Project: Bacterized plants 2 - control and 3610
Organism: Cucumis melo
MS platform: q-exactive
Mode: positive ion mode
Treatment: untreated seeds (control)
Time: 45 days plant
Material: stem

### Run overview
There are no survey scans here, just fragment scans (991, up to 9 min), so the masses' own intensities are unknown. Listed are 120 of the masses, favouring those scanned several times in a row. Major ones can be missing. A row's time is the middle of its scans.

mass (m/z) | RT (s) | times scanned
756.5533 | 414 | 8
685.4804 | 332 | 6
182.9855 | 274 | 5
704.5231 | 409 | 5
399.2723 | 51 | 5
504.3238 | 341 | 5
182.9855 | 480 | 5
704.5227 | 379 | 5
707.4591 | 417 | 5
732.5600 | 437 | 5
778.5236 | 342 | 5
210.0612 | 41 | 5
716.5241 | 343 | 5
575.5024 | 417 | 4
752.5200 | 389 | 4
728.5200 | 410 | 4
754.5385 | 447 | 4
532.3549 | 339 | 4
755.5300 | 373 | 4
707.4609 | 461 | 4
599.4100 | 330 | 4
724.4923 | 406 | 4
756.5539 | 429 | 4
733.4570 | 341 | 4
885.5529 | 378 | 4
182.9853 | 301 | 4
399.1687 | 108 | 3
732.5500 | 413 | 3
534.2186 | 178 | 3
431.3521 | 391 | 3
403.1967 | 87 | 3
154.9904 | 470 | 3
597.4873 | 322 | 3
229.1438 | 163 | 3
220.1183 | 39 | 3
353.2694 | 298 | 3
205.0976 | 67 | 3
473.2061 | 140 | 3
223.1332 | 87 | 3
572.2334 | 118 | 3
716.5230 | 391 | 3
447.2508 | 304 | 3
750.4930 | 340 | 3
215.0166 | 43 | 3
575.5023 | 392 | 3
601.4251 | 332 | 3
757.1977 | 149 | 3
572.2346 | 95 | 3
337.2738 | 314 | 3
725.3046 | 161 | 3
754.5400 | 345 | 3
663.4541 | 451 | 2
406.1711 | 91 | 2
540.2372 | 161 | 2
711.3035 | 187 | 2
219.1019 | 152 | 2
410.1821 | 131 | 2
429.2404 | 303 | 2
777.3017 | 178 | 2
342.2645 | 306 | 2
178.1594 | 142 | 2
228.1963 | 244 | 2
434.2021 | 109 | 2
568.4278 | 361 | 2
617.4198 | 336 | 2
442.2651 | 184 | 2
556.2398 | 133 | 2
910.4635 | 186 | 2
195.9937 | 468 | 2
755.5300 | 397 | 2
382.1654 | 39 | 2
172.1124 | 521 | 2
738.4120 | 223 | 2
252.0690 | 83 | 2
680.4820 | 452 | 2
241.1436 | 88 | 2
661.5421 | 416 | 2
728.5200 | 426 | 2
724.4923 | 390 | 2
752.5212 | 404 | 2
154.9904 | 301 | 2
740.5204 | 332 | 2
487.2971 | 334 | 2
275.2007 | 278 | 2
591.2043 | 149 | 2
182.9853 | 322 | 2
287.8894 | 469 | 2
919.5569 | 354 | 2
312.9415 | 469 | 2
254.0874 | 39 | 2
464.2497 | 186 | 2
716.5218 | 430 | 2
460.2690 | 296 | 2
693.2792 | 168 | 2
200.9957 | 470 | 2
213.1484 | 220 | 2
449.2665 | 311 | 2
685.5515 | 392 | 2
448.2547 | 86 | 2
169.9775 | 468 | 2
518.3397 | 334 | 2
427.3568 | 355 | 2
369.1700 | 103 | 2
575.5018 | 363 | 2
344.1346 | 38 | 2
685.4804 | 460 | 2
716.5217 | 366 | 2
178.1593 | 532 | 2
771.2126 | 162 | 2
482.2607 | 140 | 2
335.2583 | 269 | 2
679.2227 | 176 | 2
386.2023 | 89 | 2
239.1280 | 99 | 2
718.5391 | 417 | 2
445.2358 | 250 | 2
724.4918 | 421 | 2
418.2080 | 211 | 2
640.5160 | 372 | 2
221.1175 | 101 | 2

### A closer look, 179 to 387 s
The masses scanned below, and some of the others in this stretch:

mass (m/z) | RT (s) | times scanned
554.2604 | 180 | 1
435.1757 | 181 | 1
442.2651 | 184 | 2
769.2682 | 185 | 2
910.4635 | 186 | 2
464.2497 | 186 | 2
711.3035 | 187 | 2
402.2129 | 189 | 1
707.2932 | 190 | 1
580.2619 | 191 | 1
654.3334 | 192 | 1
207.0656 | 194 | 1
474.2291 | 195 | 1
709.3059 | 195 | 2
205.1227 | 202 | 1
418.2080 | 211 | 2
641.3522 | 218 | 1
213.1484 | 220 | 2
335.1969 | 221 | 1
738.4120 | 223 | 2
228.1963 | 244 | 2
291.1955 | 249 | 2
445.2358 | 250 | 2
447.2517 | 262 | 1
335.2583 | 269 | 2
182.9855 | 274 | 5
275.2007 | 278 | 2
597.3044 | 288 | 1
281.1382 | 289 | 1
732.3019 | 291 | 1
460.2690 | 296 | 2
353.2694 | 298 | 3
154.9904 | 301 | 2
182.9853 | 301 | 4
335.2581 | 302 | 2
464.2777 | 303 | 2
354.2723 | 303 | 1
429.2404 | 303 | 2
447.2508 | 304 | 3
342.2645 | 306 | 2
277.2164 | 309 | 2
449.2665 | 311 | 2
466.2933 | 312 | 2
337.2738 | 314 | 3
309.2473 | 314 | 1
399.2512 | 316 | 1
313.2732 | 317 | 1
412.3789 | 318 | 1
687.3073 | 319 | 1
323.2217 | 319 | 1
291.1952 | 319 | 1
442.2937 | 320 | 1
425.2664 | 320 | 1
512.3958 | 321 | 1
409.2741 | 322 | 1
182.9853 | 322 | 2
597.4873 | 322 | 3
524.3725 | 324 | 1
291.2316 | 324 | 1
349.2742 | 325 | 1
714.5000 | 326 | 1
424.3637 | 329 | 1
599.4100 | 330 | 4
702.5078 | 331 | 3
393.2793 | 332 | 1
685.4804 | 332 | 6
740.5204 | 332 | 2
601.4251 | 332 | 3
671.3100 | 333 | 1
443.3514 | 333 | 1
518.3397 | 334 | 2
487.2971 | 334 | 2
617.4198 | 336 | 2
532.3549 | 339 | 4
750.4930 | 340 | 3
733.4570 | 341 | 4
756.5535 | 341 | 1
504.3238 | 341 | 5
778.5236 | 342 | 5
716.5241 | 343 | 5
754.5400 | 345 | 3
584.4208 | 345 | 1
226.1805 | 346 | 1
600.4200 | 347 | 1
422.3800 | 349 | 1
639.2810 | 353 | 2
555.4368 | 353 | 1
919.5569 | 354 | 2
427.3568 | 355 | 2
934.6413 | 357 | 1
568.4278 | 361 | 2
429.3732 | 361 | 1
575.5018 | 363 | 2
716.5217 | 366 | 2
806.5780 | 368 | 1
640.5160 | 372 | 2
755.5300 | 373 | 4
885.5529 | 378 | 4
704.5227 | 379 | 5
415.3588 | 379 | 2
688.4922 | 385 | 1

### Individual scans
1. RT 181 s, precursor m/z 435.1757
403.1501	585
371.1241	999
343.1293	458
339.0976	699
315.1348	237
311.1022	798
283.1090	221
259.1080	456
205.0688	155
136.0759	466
Ion C21H27N2O8+, likely [M+H]+ of C21H26N2O8; structure open.
Annotated peaks:
  403.1501 C20H23N2O7+ (CH4O lost)
  371.1241 C19H19N2O6+
  343.1293 C18H19N2O5+ (C3H8O3 lost)
  339.0976 C18H15N2O5+
  315.1348 C17H19N2O4+
  259.1080 C14H15N2O3+
  136.0759 C8H10NO+

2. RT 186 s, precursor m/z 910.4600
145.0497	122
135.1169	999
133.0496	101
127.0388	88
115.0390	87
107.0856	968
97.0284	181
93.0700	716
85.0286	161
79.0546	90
By mass alone: 145.0497 C6H9O4+, 135.1169 C10H15+, 133.0496 C5H9O4+, 127.0388 C6H7O3+, 115.0390 C5H7O3+, 107.0856 C8H11+, 97.0284 C5H5O2+, 93.0700 C7H9+, 85.0286 C4H5O2+, 79.0546 C6H7+.

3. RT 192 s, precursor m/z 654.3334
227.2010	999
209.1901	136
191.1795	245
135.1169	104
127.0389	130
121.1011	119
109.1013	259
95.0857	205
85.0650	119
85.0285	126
Formula candidates: C29H52NO15+, score 0.78. Under C29H52NO15+: peaks explained: 227.2010 C14H27O2+, 209.1901 C14H25O+, 191.1795 C14H23+, 135.1169 C10H15+, 127.0389 C6H7O3+, 121.1011 C9H13+, 109.1013 C8H13+, 95.0857 C7H11+, 85.0650 C5H9O+, 85.0285 C4H5O2+.

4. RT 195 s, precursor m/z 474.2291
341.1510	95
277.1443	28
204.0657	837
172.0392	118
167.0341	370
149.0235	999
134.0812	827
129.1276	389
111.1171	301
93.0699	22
By mass alone: 134.0812 C5H12NO3+, 129.1276 C8H17O+, 111.1171 C8H15+. Formula candidates: C29H32NO5+, score 0.23.

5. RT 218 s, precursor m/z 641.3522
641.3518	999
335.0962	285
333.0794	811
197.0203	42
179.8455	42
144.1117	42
Ion formula probably C31H54NaO12+.
Annotated peaks:
  641.3518 C31H54NaO12+ precursor
  335.0962 C11H20NaO10+
  333.0794 C11H18NaO10+

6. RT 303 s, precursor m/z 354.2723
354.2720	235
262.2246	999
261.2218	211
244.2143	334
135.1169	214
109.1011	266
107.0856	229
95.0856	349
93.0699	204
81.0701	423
By mass alone: 135.1169 C10H15+, 109.1011 C8H13+, 107.0856 C8H11+, 95.0856 C7H11+, 93.0699 C7H9+, 81.0701 C6H9+.

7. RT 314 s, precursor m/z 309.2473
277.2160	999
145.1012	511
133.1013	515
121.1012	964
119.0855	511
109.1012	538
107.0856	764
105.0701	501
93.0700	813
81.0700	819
By mass alone: 109.1012 C8H13+, 107.0856 C8H11+, 105.0701 C8H9+, 93.0700 C7H9+, 81.0700 C6H9+.

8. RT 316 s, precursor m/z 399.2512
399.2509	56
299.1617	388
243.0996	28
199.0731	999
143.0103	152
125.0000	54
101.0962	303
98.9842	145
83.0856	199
Level 2: Tri(butoxyethyl)phosphate | C18H39O7P | [M+H]+ | C(C)CCOCCOP(=O)(OCCOCCCC)OCCOCCCC Regioisomers cannot be ruled out by MS2.
Annotated peaks:
  399.2509 C18H40O7P+ precursor
  299.1617 C12H28O6P+ from *OP(=O)(OCCOCCCC)OCCOCCCC
  243.0996 C8H20O6P+
  199.0731 C6H16O5P+
  143.0103 C2H8O5P+
  125.0000 C2H6O4P+
  101.0962 C6H13O+ from *CCOCCCC
  98.9842 H4O4P+
  83.0856 C6H11+

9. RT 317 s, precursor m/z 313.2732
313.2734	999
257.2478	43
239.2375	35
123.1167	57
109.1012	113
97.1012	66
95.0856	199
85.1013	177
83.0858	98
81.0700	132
Composition C19H37O3+; not identified further.
Annotated peaks:
  313.2734 C19H37O3+ precursor
  257.2478 C16H33O2+ (C3H4O lost)
  239.2375 C16H31O+ (C3H6O2 lost)
  123.1167 C9H15+
  109.1012 C8H13+
  97.1012 C7H13+
  95.0856 C7H11+
  85.1013 C6H13+
  83.0858 C6H11+
  81.0700 C6H9+

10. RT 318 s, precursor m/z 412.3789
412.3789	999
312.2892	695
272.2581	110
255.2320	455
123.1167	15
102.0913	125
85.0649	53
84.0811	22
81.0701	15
Ion C25H50NO3+, likely [M+H]+ of C25H49NO3; structure open.
Annotated peaks:
  412.3789 C25H50NO3+ precursor
  312.2892 C19H38NO2+
  272.2581 C16H34NO2+
  255.2320 C16H31O2+
  102.0913 C5H12NO+
  85.0649 C5H9O+
Candidates for C25H49NO3 [M+H]+, with the chance of each:
  CCCCCCCCCCCCCC(=O)OCCN1C(C)(C)CC(O)CC1(C)C (in silico) (0.18)
  something else (0.82)

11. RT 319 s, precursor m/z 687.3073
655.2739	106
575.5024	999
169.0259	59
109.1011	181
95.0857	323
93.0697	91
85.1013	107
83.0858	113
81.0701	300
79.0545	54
By mass alone: 109.1011 C8H13+, 95.0857 C7H11+, 93.0697 C7H9+, 85.1013 C6H13+, 83.0858 C6H11+, 81.0701 C6H9+, 79.0545 C6H7+.

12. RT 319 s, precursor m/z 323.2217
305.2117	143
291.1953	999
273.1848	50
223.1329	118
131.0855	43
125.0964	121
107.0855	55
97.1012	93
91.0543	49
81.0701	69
Composition C19H31O4+; not identified further.
Annotated peaks:
  305.2117 C19H29O3+ (H2O lost)
  291.1953 C18H27O3+ (CH4O lost)
  273.1848 C18H25O2+
  223.1329 C13H19O3+
  131.0855 C10H11+
  125.0964 C8H13O+
  107.0855 C8H11+
  97.1012 C7H13+
  91.0543 C7H7+
  81.0701 C6H9+

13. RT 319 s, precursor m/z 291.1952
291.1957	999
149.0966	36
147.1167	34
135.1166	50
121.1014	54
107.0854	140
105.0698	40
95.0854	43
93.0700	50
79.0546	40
Composition C18H27O3+; not identified further.
Annotated peaks:
  291.1957 C18H27O3+ precursor
  149.0966 C10H13O+
  147.1167 C11H15+
  135.1166 C10H15+
  121.1014 C9H13+
  107.0854 C8H11+
  105.0698 C8H9+
  95.0854 C7H11+
  93.0700 C7H9+
  79.0546 C6H7+

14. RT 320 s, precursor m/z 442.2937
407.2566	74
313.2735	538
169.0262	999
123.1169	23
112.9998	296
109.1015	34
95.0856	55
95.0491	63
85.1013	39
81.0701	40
[M+NH4]+ of C20H41O7P; a weak lead is CCCCCCCCCCCCCCCC(=O)OCC(O)COP(=O)(O)OC or something close to it.
Annotated peaks:
  407.2566 C20H40O6P+ (H2O + NH3 lost)
  313.2735 C19H37O3+
  169.0262 C4H10O5P+
  112.9998 CH6O4P+
  95.0856 C7H11+
  95.0491 C6H7O+

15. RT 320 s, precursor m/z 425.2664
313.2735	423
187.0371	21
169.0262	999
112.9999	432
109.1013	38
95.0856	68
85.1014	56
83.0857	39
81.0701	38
Appears at about the same time as scan 14, and the two masses fit one molecule, C20H41O7P, as [M+NH4]+ there and [M+H]+ here. [M+H]+ of C20H41O7P; a weak lead is CCCCCCCCCCCCCCCC(=O)OCC(O)COP(=O)(O)OC or something close to it.
Annotated peaks:
  313.2735 C19H37O3+
  169.0262 C4H10O5P+
  112.9999 CH6O4P+
  95.0856 C7H11+
  85.1014 C6H13+

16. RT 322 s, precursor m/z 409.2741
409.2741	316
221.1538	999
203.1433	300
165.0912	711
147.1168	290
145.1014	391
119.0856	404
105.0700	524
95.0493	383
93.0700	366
Composition C27H37O3+; not identified further.
Annotated peaks:
  409.2741 C27H37O3+ precursor
  221.1538 C14H21O2+
  203.1433 C14H19O+
  165.0912 C10H13O2+
  147.1168 C11H15+
  145.1014 C11H13+
  119.0856 C9H11+
  105.0700 C8H9+
  95.0493 C6H7O+
  93.0700 C7H9+

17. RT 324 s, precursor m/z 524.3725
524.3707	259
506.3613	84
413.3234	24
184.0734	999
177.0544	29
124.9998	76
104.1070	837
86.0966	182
lysophosphatidylcholine; LPC 18:0; C26H54NO7P; [M+H]+. The spectrum gives chain length, not branching or attachment site.
Annotated peaks:
  524.3707 C26H55NO7P+ precursor
  506.3613 C26H53NO6P+ (H2O lost)
  184.0734 C5H15NO4P+
  124.9998 C2H6O4P+
  104.1070 C5H14NO+
  86.0966 C5H12N+

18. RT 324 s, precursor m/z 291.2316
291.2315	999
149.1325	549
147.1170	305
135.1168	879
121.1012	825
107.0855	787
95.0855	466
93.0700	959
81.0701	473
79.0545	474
Composition C19H31O2+; not identified further.
Annotated peaks:
  291.2315 C19H31O2+ precursor
  149.1325 C11H17+
  147.1170 C11H15+
  135.1168 C10H15+
  121.1012 C9H13+
  107.0855 C8H11+
  95.0855 C7H11+
  93.0700 C7H9+
  81.0701 C6H9+
  79.0545 C6H7+

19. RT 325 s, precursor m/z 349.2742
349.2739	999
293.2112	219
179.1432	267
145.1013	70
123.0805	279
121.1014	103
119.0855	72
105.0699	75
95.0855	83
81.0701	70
Ion C22H37O3+, likely [M+H]+ of C22H36O3; structure open.
Annotated peaks:
  349.2739 C22H37O3+ precursor
  293.2112 C18H29O3+ (C4H8 lost)
  179.1432 C12H19O+
  145.1013 C11H13+
  123.0805 C8H11O+
  121.1014 C9H13+
  119.0855 C9H11+
  105.0699 C8H9+
  95.0855 C7H11+
  81.0701 C6H9+
Candidates for C22H36O3 [M+H]+, with the chance of each:
  12,15-Epoxy-13,14-dimethyleicosa-10,12,14-trienoic acid, CCCCCc1oc(C=CCCCCCCCCC(=O)O)c(C)c1C (0.20)
  CC(C)=CC1(OOC(C)(C)C)C=C(C(C)(C)C)C(=O)C(C(C)(C)C)=C1 (0.04)
  something else (0.76)

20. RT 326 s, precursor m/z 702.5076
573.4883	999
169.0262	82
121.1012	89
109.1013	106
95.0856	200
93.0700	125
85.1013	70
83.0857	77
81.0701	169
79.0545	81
Composition C38H73NO8P+; not identified further.
Annotated peaks:
  573.4883 C37H65O4+
  169.0262 C4H10O5P+
  121.1012 C9H13+
  109.1013 C8H13+
  95.0856 C7H11+
  93.0700 C7H9+
  85.1013 C6H13+
  83.0857 C6H11+
  81.0701 C6H9+
  79.0545 C6H7+

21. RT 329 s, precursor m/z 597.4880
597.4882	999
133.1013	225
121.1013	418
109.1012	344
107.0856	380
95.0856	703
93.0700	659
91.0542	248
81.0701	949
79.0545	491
Composition C39H65O4+; not identified further. Likely class: Glycerolipids.
Annotated peaks:
  597.4882 C39H65O4+ precursor
  133.1013 C10H13+
  121.1013 C9H13+
  109.1012 C8H13+
  107.0856 C8H11+
  95.0856 C7H11+
  93.0700 C7H9+
  91.0542 C7H7+
  81.0701 C6H9+
  79.0545 C6H7+

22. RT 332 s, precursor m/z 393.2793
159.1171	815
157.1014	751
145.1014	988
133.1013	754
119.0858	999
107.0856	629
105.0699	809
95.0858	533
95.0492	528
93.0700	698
Ion C27H37O2+, likely [M+H]+ of C27H36O2; structure open.
Annotated peaks:
  159.1171 C12H15+
  157.1014 C12H13+
  145.1014 C11H13+
  133.1013 C10H13+
  119.0858 C9H11+
  107.0856 C8H11+
  105.0699 C8H9+
  95.0858 C7H11+
  95.0492 C6H7O+
  93.0700 C7H9+
Candidates for C27H36O2 [M+H]+, with the chance of each:
  3-hydroxy-10'-apo-alpha-carotenal, CC(C=CC=O)=CC=CC=C(C)C=CC=C(C)C=CC1C(C)=CC(O)CC1(C)C (0.37)
  something else (0.63)

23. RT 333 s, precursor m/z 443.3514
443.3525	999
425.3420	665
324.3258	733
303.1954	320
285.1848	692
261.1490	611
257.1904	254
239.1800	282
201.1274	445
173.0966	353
Composition C29H47O3+; not identified further.
Annotated peaks:
  443.3525 C29H47O3+ precursor
  425.3420 C29H45O2+ (H2O lost)
  303.1954 C19H27O3+
  285.1848 C19H25O2+
  261.1490 C16H21O3+
  257.1904 C18H25O+
  239.1800 C18H23+
  201.1274 C14H17O+
  173.0966 C12H13O+

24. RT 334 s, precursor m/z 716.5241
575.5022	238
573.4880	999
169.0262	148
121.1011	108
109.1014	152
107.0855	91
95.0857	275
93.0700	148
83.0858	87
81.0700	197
Composition C39H75NO8P+; not identified further. Likely class: Glycerophospholipids.
Annotated peaks:
  575.5022 C37H67O4+
  573.4880 C37H65O4+
  169.0262 C4H10O5P+
  121.1011 C9H13+
  109.1014 C8H13+
  107.0855 C8H11+
  95.0857 C7H11+
  93.0700 C7H9+
  83.0858 C6H11+
  81.0700 C6H9+

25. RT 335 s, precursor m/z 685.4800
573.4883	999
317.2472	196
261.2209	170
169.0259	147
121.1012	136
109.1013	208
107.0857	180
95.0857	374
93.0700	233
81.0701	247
Ion C38H70O8P+, likely [M+H]+ of C38H69O8P; structure open.
Annotated peaks:
  573.4883 C37H65O4+
  317.2472 C21H33O2+
  261.2209 C18H29O+
  169.0259 C4H10O5P+
  121.1012 C9H13+
  109.1013 C8H13+
  107.0857 C8H11+
  95.0857 C7H11+
  93.0700 C7H9+
  81.0701 C6H9+

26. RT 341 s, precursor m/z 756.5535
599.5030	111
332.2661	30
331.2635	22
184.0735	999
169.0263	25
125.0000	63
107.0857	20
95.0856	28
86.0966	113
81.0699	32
Fragments are those of a phosphatidylcholine. Mass fits PC 34:3, C42H78NO8P, as [M+H]+.
Annotated peaks:
  599.5030 C39H67O4+
  184.0735 C5H15NO4P+
  125.0000 C2H6O4P+
  86.0966 C5H12N+

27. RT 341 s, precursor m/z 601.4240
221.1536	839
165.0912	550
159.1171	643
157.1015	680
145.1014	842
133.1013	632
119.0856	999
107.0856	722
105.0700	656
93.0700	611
Composition C40H57O4+; not identified further.
Annotated peaks:
  221.1536 C14H21O2+
  165.0912 C10H13O2+
  159.1171 C12H15+
  157.1015 C12H13+
  145.1014 C11H13+
  133.1013 C10H13+
  119.0856 C9H11+
  107.0856 C8H11+
  105.0700 C8H9+
  93.0700 C7H9+

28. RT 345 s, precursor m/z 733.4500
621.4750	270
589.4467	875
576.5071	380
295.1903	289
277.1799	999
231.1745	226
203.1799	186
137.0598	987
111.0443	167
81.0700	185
By mass alone: 111.0443 C6H7O2+, 81.0700 C6H9+. Formula candidates: C39H66NaO11+, score 0.33.

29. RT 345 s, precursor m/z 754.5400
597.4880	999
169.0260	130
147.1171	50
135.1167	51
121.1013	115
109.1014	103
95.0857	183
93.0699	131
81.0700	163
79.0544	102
Likely the lipid PA 39:5 (C42H73O8P, [M+NH4]+).
Annotated peaks:
  169.0260 C4H10O5P+
  147.1171 C11H15+
  135.1167 C10H15+
  121.1013 C9H13+
  109.1014 C8H13+
  95.0857 C7H11+
  93.0699 C7H9+
  81.0700 C6H9+
  79.0544 C6H7+

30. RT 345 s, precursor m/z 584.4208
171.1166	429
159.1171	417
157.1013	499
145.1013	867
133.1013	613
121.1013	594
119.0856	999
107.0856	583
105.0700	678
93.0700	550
By mass alone: 171.1166 C13H15+, 159.1171 C12H15+, 157.1013 C12H13+, 145.1013 C11H13+, 133.1013 C10H13+, 121.1013 C9H13+, 119.0856 C9H11+, 107.0856 C8H11+, 105.0700 C8H9+, 93.0700 C7H9+. Formula candidates: C29H64NO6P2+, score 0.15.

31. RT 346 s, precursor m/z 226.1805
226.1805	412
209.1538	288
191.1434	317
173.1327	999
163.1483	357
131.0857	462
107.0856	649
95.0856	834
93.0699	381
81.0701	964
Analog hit: Brassylic acid | O=C(O)CCCCCCCCCCCC(=O)O | [M+H-H2O]+ | delta -0.9840 | +HN -O. Ion formula C13H24NO2+. Probably O replaced by NH (such as acid to amide); the site is not known. The link is tentative.
Annotated peaks:
  226.1805 C13H24NO2+ precursor
  209.1538 C13H21O2+ (NH3 lost)
  191.1434 C13H19O+ (H2O + NH3 lost)
  173.1327 C13H17+ (2 H2O + NH3 lost)
  163.1483 C12H19+ (CH5NO2 lost)
  131.0857 C10H11+
  107.0856 C8H11+
  95.0856 C7H11+
  93.0699 C7H9+
  81.0701 C6H9+

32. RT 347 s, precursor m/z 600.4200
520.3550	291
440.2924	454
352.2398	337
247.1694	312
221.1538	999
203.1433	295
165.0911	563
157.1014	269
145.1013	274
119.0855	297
By mass alone: 157.1014 C12H13+, 145.1013 C11H13+, 119.0855 C9H11+.

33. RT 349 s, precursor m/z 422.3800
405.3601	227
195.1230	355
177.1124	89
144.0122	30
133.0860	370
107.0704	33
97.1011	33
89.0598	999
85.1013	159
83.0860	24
By mass alone: 133.0860 C6H13O3+, 89.0598 C4H9O2+, 85.1013 C6H13+.

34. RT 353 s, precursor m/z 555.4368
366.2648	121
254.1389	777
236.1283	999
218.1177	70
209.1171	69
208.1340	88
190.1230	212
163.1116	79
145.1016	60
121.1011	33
Ion formula probably C31H59N2O6+.
Annotated peaks:
  366.2648 C21H36NO4+
  254.1389 C13H20NO4+
  236.1283 C13H18NO3+
  218.1177 C13H16NO2+
  209.1171 C12H17O3+
  208.1340 C12H18NO2+
  190.1230 C12H16NO+
  163.1116 C11H15O+
  145.1016 C11H13+

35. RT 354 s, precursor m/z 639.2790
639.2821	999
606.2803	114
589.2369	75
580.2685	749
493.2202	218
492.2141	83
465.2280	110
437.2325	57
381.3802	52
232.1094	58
Mass differences fit C6H10O4 to 493.2202. Formula candidates: C33H44NaO11+, score 0.26.

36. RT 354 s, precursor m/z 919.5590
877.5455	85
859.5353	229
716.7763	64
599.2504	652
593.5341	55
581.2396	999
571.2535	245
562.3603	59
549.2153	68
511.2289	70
Ion formula probably C55H75N4O8+.
Annotated peaks:
  877.5455 C53H73N4O7+ (C2H2O lost)
  859.5353 C53H71N4O6+ (C2H4O2 lost)
  599.2504 C33H35N4O7+
  581.2396 C33H33N4O6+
  571.2535 C32H35N4O6+
  511.2289 C36H31O3+

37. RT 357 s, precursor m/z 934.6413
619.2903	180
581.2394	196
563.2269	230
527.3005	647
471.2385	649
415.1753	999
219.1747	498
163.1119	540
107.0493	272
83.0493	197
Likely CC(C)(C)c1cc(CCC(=O)OCC(CO)(COC(=O)CCc2cc(C(C)(C)C)c(O)c(C(C)(C)C)c2)COC(=O)CCc2cc(C(C)(C)C)c(O)c(C(C)(C)C)c2)cc(C(C)(C)C)c1O (C56H84O10, [M+NH4]+).
Annotated peaks:
  581.2394 C32H37O10+
  527.3005 C31H43O7+
  471.2385 C27H35O7+
  415.1753 C23H27O7+
  219.1747 C15H23O+ from *Cc1cc(C(C)(C)C)c(O)c(C(C)(C)C)c1
  163.1119 C11H15O+
  107.0493 C7H7O+ hydroxybenzyl
  83.0493 C5H7O+
Candidates for C56H84O10 [M+NH4]+, with the chance of each:
  CC(C)(C)c1cc(CCC(=O)OCC(CO)(COC(=O)CCc2cc(C(C)(C)C)c(O)c(C(C)(C)C)c2)COC(=O)CCc2cc(C(C)(C)C)c(O)c(C(C)(C)C)c2)cc(C(C)(C)C)c1O (0.75)
  something else (0.25)

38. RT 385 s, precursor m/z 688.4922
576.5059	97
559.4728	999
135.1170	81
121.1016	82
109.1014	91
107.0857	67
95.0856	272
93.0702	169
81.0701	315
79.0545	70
[M+NH4]+ of C37H67O8P; a weak lead is CCC=CCC=CCC=CCCCCCCCCCC(=O)OC(COC(=O)CCCCCCCCCCCC)COP(=O)(O)OC or something close to it.
Annotated peaks:
  559.4728 C36H63O4+
  135.1170 C10H15+
  121.1016 C9H13+
  109.1014 C8H13+
  107.0857 C8H11+
  95.0856 C7H11+
  93.0702 C7H9+
  81.0701 C6H9+
  79.0545 C6H7+

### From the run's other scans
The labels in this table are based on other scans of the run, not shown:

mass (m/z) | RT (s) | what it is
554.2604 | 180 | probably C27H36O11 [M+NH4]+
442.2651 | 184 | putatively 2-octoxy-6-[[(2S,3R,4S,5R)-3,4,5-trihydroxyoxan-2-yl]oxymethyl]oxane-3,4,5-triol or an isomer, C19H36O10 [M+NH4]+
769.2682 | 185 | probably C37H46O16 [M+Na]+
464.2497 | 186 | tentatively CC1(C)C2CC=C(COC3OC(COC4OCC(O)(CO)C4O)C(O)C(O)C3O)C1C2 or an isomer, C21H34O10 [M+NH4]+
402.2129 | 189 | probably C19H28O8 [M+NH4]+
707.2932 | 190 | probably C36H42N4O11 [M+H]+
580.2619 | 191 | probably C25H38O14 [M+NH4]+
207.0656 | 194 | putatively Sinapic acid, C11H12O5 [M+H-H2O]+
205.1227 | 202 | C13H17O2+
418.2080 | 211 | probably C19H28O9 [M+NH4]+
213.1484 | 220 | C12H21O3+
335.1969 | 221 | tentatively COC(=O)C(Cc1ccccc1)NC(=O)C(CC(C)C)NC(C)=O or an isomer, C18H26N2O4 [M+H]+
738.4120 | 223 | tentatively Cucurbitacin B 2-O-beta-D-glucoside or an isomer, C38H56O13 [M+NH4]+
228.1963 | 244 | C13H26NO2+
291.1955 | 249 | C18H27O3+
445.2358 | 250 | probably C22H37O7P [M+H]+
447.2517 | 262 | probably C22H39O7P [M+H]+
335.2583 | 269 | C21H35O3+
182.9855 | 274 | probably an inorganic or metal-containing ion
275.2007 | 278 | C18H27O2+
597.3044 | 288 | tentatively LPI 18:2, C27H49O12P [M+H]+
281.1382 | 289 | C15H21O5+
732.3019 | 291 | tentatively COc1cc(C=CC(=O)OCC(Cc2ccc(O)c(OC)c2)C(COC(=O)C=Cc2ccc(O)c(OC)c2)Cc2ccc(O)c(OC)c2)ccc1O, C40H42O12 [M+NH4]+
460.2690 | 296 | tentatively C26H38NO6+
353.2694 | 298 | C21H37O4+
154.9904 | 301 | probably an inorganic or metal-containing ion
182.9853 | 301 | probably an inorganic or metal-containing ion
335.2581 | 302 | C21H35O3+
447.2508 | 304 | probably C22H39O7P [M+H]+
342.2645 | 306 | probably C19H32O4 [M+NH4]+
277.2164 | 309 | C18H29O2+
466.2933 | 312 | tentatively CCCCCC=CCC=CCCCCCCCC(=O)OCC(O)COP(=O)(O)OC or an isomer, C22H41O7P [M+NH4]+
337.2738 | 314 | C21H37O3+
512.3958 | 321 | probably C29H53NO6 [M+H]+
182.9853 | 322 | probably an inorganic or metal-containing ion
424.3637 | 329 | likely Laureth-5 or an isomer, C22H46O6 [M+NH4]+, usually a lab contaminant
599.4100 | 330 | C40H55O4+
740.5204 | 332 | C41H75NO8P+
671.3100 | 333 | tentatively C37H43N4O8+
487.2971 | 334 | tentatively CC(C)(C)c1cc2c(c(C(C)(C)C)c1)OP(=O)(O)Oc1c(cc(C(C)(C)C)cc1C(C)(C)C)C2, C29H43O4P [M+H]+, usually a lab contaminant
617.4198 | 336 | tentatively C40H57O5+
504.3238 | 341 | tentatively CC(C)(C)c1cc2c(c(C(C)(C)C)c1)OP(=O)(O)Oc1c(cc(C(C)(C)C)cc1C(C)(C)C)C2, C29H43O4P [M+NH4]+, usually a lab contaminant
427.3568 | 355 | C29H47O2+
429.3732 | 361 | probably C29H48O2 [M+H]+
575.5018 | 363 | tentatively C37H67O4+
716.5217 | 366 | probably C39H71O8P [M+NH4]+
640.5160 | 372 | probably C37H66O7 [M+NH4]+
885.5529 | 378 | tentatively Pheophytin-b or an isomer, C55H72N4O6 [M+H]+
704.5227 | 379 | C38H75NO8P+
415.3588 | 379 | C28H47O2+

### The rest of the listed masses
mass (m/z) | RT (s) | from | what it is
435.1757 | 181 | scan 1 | probably C21H26N2O8 [M+H]+
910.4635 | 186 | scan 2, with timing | probably [2M+NH4]+ of the molecule that gives 464.2497 (C21H34O10)
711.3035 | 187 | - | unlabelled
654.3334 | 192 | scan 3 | unlabelled
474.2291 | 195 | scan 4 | unlabelled
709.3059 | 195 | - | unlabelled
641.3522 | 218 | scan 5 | tentatively C31H54NaO12+
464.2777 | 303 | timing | probably [M+NH4]+ of the molecule that gives 447.2508 (C22H39O7P)
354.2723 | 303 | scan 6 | unlabelled
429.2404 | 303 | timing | probably [M+H-H2O]+ of the molecule that gives 447.2508 (C22H39O7P)
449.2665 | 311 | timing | probably [M+H]+ of the molecule that gives 466.2933 (tentatively CCCCCC=CCC=CCCCCCCCC(=O)OCC(O)COP(=O)(O)OC or an isomer)
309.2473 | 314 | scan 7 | unlabelled
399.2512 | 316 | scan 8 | putatively Tri(butoxyethyl)phosphate, C18H39O7P [M+H]+, usually a lab contaminant
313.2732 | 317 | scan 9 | C19H37O3+
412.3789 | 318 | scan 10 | probably C25H49NO3 [M+H]+
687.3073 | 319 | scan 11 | unlabelled
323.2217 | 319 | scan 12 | C19H31O4+
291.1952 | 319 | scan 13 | C18H27O3+
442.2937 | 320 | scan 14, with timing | probably [M+NH4]+ of the molecule that gives 425.2664 (tentatively CCCCCCCCCCCCCCCC(=O)OCC(O)COP(=O)(O)OC or an isomer)
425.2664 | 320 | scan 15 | tentatively CCCCCCCCCCCCCCCC(=O)OCC(O)COP(=O)(O)OC or an isomer, C20H41O7P [M+H]+
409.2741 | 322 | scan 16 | C27H37O3+
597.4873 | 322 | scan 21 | C39H65O4+
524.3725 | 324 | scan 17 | LPC 18:0, C26H54NO7P [M+H]+
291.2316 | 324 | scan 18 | C19H31O2+
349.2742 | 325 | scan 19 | probably C22H36O3 [M+H]+
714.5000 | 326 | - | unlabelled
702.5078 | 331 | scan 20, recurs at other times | C38H73NO8P+ (perhaps background, or a peak's tail)
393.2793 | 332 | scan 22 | probably C27H36O2 [M+H]+
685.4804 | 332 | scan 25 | probably C38H69O8P [M+H]+
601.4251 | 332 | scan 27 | C40H57O4+
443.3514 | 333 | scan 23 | C29H47O3+
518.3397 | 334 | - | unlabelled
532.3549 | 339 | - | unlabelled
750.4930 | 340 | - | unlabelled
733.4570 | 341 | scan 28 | unlabelled
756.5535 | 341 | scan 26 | PC 34:3, C42H78NO8P [M+H]+
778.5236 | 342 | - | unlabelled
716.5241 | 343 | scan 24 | C39H75NO8P+
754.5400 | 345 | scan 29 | likely PA 39:5, C42H73O8P [M+NH4]+
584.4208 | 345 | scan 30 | unlabelled
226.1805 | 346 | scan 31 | C13H24NO2+
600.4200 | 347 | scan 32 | unlabelled
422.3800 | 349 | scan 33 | unlabelled
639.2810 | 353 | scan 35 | unlabelled
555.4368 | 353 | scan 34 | tentatively C31H59N2O6+
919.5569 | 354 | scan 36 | tentatively C55H75N4O8+
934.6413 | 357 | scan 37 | likely CC(C)(C)c1cc(CCC(=O)OCC(CO)(COC(=O)CCc2cc(C(C)(C)C)c(O)c(C(C)(C)C)c2)COC(=O)CCc2cc(C(C)(C)C)c(O)c(C(C)(C)C)c2)cc(C(C)(C)C)c1O, C56H84O10 [M+NH4]+, usually a lab contaminant
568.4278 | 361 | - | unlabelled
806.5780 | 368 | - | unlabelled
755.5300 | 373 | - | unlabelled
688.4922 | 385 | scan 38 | tentatively CCC=CCC=CCC=CCCCCCCCCCC(=O)OC(COC(=O)CCCCCCCCCCCC)COP(=O)(O)OC or an isomer, C37H67O8P [M+NH4]+

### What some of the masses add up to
- At 186 s, 2 masses probably come from one molecule, tentatively CC1(C)C2CC=C(COC3OC(COC4OCC(O)(CO)C4O)C(O)C(O)C3O)C1C2 or an isomer (C21H34O10): 464.2497 [M+NH4]+ and 910.4635 [2M+NH4]+.
- At 304 s, 3 masses probably come from one molecule, C22H39O7P: 447.2508 [M+H]+, 464.2777 [M+NH4]+ and 429.2404 [M+H-H2O]+.
- At 312 s, 2 masses probably come from one molecule, tentatively CCCCCC=CCC=CCCCCCCCC(=O)OCC(O)COP(=O)(O)OC or an isomer (C22H41O7P): 466.2933 [M+NH4]+ and 449.2665 [M+H]+.
- At 320 s, 2 masses probably come from one molecule, tentatively CCCCCCCCCCCCCCCC(=O)OCC(O)COP(=O)(O)OC or an isomer (C20H41O7P): 425.2664 [M+H]+ and 442.2937 [M+NH4]+.